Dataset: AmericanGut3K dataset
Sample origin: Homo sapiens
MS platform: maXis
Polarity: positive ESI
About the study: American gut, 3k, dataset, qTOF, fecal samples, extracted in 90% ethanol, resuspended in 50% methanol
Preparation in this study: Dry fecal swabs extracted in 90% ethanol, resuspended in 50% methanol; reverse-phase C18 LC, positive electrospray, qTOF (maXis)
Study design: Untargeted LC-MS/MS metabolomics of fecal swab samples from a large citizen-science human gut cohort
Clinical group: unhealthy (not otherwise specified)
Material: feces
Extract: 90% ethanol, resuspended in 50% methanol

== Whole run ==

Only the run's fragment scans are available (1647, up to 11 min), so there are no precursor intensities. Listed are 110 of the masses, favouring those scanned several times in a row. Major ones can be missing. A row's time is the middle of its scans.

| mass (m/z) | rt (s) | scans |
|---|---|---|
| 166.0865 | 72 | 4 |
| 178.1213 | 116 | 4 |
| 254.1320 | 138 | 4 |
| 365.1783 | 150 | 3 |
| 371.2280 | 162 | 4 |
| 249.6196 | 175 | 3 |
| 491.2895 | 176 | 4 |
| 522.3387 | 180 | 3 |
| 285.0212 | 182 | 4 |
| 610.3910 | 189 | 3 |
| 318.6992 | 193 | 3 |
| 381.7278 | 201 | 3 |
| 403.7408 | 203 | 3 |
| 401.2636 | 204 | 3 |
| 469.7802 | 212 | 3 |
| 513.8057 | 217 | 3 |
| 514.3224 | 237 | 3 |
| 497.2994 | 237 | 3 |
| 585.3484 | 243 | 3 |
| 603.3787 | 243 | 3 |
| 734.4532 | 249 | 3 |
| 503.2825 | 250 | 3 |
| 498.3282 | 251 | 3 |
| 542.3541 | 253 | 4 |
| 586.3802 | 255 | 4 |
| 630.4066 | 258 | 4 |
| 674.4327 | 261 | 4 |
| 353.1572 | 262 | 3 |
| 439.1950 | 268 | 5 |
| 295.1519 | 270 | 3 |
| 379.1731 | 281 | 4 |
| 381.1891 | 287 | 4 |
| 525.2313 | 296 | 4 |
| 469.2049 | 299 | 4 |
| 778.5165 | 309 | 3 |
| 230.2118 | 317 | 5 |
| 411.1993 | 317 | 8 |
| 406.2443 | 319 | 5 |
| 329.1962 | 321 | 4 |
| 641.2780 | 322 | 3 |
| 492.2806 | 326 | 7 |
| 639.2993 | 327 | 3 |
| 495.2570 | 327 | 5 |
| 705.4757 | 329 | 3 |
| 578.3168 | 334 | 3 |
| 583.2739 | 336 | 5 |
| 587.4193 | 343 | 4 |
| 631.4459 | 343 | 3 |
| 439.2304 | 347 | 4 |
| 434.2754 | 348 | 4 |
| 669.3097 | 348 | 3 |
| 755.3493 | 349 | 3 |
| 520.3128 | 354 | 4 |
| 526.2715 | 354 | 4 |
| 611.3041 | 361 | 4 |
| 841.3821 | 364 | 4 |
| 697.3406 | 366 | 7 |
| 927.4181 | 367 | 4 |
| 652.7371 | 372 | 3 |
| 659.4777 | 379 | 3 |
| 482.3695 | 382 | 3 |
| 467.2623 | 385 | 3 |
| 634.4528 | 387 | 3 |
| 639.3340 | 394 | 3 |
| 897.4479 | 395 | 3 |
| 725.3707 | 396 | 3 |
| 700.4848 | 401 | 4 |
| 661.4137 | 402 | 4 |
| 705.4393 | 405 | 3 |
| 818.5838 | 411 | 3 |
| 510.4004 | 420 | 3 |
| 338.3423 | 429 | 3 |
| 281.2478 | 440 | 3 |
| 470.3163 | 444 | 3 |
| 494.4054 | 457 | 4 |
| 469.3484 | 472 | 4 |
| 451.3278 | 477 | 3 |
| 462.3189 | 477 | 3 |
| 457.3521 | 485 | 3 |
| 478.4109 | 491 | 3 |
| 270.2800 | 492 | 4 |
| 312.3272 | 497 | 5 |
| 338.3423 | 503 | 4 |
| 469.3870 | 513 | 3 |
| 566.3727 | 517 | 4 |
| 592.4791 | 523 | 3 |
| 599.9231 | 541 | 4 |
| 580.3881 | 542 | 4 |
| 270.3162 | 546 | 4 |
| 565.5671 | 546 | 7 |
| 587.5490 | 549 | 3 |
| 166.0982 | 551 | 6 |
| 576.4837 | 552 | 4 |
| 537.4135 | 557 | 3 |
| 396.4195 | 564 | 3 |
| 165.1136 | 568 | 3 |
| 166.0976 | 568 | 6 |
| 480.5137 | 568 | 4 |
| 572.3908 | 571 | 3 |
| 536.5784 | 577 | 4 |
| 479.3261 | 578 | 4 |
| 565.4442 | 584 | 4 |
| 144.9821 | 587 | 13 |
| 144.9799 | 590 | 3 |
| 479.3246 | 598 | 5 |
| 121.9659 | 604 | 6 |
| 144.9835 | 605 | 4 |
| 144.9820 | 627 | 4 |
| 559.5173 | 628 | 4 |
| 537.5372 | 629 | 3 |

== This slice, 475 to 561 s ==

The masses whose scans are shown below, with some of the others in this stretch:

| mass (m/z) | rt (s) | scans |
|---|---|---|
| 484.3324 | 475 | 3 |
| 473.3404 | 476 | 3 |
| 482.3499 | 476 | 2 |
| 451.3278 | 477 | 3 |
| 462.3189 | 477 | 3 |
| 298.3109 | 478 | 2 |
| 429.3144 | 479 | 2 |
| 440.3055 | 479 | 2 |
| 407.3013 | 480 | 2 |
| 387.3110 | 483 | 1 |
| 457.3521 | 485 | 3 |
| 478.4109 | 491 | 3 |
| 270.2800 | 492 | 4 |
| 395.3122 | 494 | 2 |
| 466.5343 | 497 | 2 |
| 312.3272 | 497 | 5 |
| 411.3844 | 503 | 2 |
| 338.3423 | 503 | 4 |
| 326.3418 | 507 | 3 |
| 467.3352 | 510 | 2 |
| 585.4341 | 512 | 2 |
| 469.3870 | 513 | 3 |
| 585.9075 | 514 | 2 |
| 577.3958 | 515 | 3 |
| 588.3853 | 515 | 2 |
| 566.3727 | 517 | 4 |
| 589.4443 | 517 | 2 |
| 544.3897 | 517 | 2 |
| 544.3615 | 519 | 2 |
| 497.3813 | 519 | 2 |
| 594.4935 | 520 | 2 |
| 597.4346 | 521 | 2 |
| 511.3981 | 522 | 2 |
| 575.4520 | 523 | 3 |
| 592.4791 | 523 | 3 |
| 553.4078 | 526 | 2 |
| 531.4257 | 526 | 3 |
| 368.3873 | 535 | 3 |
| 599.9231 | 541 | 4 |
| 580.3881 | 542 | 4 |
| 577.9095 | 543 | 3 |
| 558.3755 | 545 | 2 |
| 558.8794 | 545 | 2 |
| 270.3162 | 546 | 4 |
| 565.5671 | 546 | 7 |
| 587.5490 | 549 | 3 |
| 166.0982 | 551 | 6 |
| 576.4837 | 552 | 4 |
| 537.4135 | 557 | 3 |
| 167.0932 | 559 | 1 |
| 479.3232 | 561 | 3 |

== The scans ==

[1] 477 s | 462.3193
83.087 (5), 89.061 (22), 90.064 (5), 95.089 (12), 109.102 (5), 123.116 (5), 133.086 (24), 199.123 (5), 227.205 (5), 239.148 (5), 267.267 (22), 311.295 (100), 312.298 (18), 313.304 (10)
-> Tentative composition C27H44NO5+. This scan alone may not settle the call.
Ranked candidates for C27H40O5 [M+NH4]+:
Kammogenin, CC1CCC2(OC1)OC1CC3C4CC=C5CC(O)C(O)CC5(C)C4CC(=O)C3(C)C1C2C 14%
CC1CCC2(OC1)OC1CC3C4CCC5CC(O)CCC5(C)C4C(=O)C(=O)C3(C)C1C2C 10%
CC1COC2(OC3CC4C5CCC6CC(O)CCC6(C)C5CC(=O)C4(C)C3C2C)C(=O)C1 6%
Nummularogenin, CC1CCC2(OC1)OC1CC3C4CCC5CC(O)C(=O)CC5(C)C4CC(=O)C3(C)C1C2C 6%
not listed 64%
Peaks:
109.102 C8H13+
123.116 C9H15+
267.267 C18H35O+
311.295 C20H39O2+

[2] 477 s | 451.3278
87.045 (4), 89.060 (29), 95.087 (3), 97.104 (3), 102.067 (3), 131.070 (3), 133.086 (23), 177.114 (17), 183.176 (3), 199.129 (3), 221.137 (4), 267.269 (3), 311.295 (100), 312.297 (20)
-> Low-mass fragments fit 89.060 C4H9O2+. Commonly read as 89.060 (polyethylene glycol unit), though other structures fit. Candidate ion formulas, none certain: C23H47O8+ 0.29.

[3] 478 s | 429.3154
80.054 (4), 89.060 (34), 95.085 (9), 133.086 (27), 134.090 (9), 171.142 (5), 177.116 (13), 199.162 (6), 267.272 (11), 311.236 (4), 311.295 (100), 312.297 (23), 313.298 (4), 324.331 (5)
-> Low-mass fragments fit 95.085 C7H11+, 89.060 C4H9O2+. Commonly read as 89.060 (polyethylene glycol unit), though other structures fit.

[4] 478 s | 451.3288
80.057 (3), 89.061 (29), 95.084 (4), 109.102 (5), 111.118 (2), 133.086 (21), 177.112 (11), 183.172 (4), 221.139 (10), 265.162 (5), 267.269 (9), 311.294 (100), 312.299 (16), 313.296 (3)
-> Candidate ion formulas, none certain: C23H47O8+ 0.09.

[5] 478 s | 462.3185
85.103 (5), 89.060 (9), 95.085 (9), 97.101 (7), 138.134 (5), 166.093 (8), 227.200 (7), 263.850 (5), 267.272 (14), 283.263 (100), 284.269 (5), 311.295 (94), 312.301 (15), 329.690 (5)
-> Tentative composition C27H44NO5+. This scan alone may not settle the call.
Ranked candidates for C27H40O5 [M+NH4]+:
Nummularogenin, CC1CCC2(OC1)OC1CC3C4CCC5CC(O)C(=O)CC5(C)C4CC(=O)C3(C)C1C2C 10%
CC1CCC2(OC1)OC1CC3C4CCC5CC(O)CCC5(C)C4C(=O)C(=O)C3(C)C1C2C 7%
CC1COC2(OC3CC4C5CCC6CC(O)CCC6(C)C5CC(=O)C4(C)C3C2C)C(=O)C1 6%
Kammogenin, CC1CCC2(OC1)OC1CC3C4CC=C5CC(O)C(O)CC5(C)C4CC(=O)C3(C)C1C2C 5%
CC1CCC2(OC1)OC1CC3C4CCC5=CC(O)C(O)CC5(C)C4CC(=O)C3(C)C1C2C 3%
not listed 69%
Peaks:
95.085 C7H11+
97.101 C7H13+
227.200 C14H27O2+
283.263 C18H35O2+
311.295 C20H39O2+

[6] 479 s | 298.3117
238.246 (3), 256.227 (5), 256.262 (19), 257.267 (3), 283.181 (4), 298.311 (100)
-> C19H40NO+; most likely C19H39NO as [M+H]+. No structure assigned.
Ranked candidates for C19H39NO [M+H]+:
Hexadecanoic acid propylamide, CCCCCCCCCCCCCCCC(=O)NCCC 16%
Palmitoylisopropylamide, CCCCCCCCCCCCCCCC(=O)NC(C)C 5%
not listed 79%
Peaks:
256.262 C16H34NO+ (C3H6 lost)
298.311 precursor

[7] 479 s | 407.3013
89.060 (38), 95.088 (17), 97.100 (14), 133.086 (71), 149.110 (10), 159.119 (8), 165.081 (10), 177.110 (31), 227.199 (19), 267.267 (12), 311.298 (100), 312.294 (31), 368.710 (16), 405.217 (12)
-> Tentative composition C21H43O7+. This scan alone may not settle the call.

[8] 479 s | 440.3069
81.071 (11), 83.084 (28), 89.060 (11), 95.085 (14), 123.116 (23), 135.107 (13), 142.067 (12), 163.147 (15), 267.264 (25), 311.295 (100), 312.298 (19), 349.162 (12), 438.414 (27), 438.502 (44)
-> Low-mass fragments fit 163.147 C12H19+, 123.116 C9H15+, 95.085 C7H11+, 89.060 C4H9O2+.

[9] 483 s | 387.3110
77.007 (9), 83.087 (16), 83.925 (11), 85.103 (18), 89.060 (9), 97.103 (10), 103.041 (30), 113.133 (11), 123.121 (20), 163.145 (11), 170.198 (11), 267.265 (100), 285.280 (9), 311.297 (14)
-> Tentative composition C22H43O5+. This scan alone may not settle the call. Some main peaks are unassigned, so the spectrum may be mixed.

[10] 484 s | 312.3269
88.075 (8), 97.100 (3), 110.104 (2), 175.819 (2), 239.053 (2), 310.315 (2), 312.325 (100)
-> Tentative composition C20H42NO+.
Peaks:
88.075 C4H10NO+
97.100 C7H13+
312.325 precursor

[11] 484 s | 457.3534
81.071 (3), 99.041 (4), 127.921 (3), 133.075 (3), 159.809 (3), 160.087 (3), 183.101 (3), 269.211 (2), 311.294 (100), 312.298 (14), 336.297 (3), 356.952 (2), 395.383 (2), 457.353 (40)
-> Tentative composition C26H49O6+. This scan alone may not settle the call.
Peaks:
311.294 C20H39O2+
457.353 precursor

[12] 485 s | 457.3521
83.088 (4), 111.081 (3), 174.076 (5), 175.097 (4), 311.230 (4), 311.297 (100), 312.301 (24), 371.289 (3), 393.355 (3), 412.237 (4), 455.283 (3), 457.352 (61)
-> Tentative composition C26H49O6+. This scan alone may not settle the call.

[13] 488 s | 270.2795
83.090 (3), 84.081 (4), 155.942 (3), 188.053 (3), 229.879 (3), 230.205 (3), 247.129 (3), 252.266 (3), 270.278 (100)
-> Composition C17H36NO+; not identified further.

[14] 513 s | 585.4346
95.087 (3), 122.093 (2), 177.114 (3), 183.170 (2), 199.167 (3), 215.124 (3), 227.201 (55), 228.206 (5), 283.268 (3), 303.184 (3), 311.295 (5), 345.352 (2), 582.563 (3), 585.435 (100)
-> Tentative composition C31H62NaO8+.
Peaks:
215.124 C9H20NaO4+
227.201 C14H27O2+
311.295 C20H39O2+
585.435 precursor

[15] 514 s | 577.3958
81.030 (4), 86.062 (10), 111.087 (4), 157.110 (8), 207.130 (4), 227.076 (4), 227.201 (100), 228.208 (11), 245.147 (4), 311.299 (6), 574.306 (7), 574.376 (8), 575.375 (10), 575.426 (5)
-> Tentative composition C30H57O10+.
Ranked candidates for C30H56O10 [M+H]+:
CCCCCCCCCCCC(O)CC(=O)OC(CCCCCCC)CC(=O)OC1OC(CO)C(O)C(O)C1O 14%
CCCCCCCCCCCC(CC(=O)OC(CCCCCCC)CC(=O)O)OC1OC(CO)C(O)C(O)C1O 13%
C=C(C)C(=O)OCCOCCOCCOCCOCCOCCOCCOC(=O)CCCCCCCCCCC 9%
CCCCCCCCCCCC(CC(=O)OC(=O)CC(O)CCCCCCC)OC1OC(CO)C(O)C(O)C1O 9%
not listed 55%
Peaks:
227.076 C7H15O8+
227.201 C14H27O2+

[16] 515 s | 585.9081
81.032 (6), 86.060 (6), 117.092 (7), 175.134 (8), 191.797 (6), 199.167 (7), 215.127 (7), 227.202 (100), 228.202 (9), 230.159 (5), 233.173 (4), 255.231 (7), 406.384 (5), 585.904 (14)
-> Low-mass fragments fit 117.092 C6H13O2+, 86.060 C4H8NO+.

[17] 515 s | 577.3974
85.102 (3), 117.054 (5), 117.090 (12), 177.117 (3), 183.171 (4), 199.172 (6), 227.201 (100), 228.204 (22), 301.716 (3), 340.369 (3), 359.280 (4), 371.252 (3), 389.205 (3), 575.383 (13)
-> Tentative composition C30H57O10+. This scan alone may not settle the call.
Ranked candidates for C30H56O10 [M+H]+:
CCCCCCCCCCCC(O)CC(=O)OC(CCCCCCC)CC(=O)OC1OC(CO)C(O)C(O)C1O 8%
C=C(C)C(=O)OCCOCCOCCOCCOCCOCCOCCOC(=O)CCCCCCCCCCC 6%
CCCCCCCCCCCC(CC(=O)OC(=O)CC(O)CCCCCCC)OC1OC(CO)C(O)C(O)C1O 4%
not listed 82%
Peaks:
117.054 C5H9O3+
117.090 C6H13O2+
227.201 C14H27O2+
359.280 C20H39O5+

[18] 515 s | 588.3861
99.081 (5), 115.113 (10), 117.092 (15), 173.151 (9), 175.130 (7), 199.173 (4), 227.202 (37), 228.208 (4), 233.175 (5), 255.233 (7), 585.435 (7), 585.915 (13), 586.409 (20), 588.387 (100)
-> Low-mass fragments fit 99.081 C6H11O+.

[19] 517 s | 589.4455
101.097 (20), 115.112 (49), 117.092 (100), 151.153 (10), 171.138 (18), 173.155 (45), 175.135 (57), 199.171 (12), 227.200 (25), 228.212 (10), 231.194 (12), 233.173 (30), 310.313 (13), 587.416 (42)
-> Tentative composition C36H61O6+. This scan alone may not settle the call.

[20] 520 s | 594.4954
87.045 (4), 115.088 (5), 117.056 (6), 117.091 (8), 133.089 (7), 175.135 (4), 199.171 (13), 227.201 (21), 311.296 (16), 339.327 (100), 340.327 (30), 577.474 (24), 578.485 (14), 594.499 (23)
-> Tentative composition C32H68NO8+. Another ion of the same compound would help confirm this.

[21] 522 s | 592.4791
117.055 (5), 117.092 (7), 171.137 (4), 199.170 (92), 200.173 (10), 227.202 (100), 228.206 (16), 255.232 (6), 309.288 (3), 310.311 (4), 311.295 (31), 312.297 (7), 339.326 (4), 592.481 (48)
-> Tentative composition C32H66NO8+. Another ion of the same compound would help confirm this.
Peaks:
117.055 C5H9O3+
171.137 C10H19O2+
199.170 C12H23O2+
255.232 C16H31O2+
310.311 C20H40NO+
311.295 C20H39O2+
592.481 precursor

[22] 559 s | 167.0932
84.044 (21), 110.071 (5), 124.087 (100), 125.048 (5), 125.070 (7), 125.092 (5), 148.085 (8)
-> Tentative composition C7H11N4O+. This scan alone may not settle the call.
Ranked candidates for C7H10N4O [M+H]+:
(2,6-dimethylpyrimidin-4-yl)urea, Cc1cc(NC(N)=O)nc(C)n1 18%
not listed 82%
Peaks:
84.044 C4H6NO+ (C3H5N3 lost)
110.071 C5H8N3+ (C2H3NO lost)
124.087 C6H10N3+ (HNCO lost)
125.070 C6H9N2O+ (CH2N2 lost)

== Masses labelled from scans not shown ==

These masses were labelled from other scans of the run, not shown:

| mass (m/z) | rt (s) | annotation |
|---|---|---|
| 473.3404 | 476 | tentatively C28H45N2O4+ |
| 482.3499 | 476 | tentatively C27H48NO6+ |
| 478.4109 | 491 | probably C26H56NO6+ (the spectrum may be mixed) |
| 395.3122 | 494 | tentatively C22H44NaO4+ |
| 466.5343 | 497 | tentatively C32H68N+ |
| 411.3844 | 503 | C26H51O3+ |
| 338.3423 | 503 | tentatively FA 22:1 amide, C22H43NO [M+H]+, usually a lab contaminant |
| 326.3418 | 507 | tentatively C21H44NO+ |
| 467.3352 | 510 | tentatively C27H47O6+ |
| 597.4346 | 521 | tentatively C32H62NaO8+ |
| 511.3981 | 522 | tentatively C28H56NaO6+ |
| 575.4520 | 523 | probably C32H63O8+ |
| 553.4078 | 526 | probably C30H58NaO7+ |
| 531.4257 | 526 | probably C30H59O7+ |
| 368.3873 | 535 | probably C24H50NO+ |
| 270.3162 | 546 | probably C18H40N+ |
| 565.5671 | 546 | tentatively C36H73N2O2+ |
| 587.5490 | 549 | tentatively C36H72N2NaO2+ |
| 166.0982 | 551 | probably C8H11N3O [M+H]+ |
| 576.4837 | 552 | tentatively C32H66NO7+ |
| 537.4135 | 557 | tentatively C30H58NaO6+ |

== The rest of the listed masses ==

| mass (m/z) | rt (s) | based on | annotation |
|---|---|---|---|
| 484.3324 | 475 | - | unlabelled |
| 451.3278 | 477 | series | probably an ethoxylated polymer, one of a series 44.026 Da apart in neutral mass |
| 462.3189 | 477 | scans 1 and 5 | tentatively C27H44NO5+ |
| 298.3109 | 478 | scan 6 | probably C19H39NO [M+H]+ |
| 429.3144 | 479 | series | probably an ethoxylated polymer, one of a series 44.026 Da apart in neutral mass |
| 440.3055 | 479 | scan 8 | unlabelled |
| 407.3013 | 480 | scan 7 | tentatively C21H43O7+, in a PEG-type series, so probably a contaminant |
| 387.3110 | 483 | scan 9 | tentatively C22H43O5+ (the spectrum may be mixed) |
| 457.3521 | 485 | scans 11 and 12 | tentatively C26H49O6+ |
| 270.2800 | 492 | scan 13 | probably C17H36NO+ |
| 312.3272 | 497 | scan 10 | tentatively C20H42NO+ |
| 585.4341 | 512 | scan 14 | tentatively C31H62NaO8+ |
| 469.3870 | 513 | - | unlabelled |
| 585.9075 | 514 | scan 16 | unlabelled |
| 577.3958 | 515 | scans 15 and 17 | tentatively C30H57O10+ |
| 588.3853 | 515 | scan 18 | unlabelled |
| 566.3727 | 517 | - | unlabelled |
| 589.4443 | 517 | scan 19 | tentatively C36H61O6+ |
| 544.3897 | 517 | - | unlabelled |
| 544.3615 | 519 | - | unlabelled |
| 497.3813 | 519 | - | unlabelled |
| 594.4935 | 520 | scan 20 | tentatively C32H68NO8+ |
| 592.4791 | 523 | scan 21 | tentatively C32H66NO8+ |
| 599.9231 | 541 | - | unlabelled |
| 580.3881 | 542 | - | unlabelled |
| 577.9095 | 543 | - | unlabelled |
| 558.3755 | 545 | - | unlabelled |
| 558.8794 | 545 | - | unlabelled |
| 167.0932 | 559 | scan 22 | tentatively C7H11N4O+ |
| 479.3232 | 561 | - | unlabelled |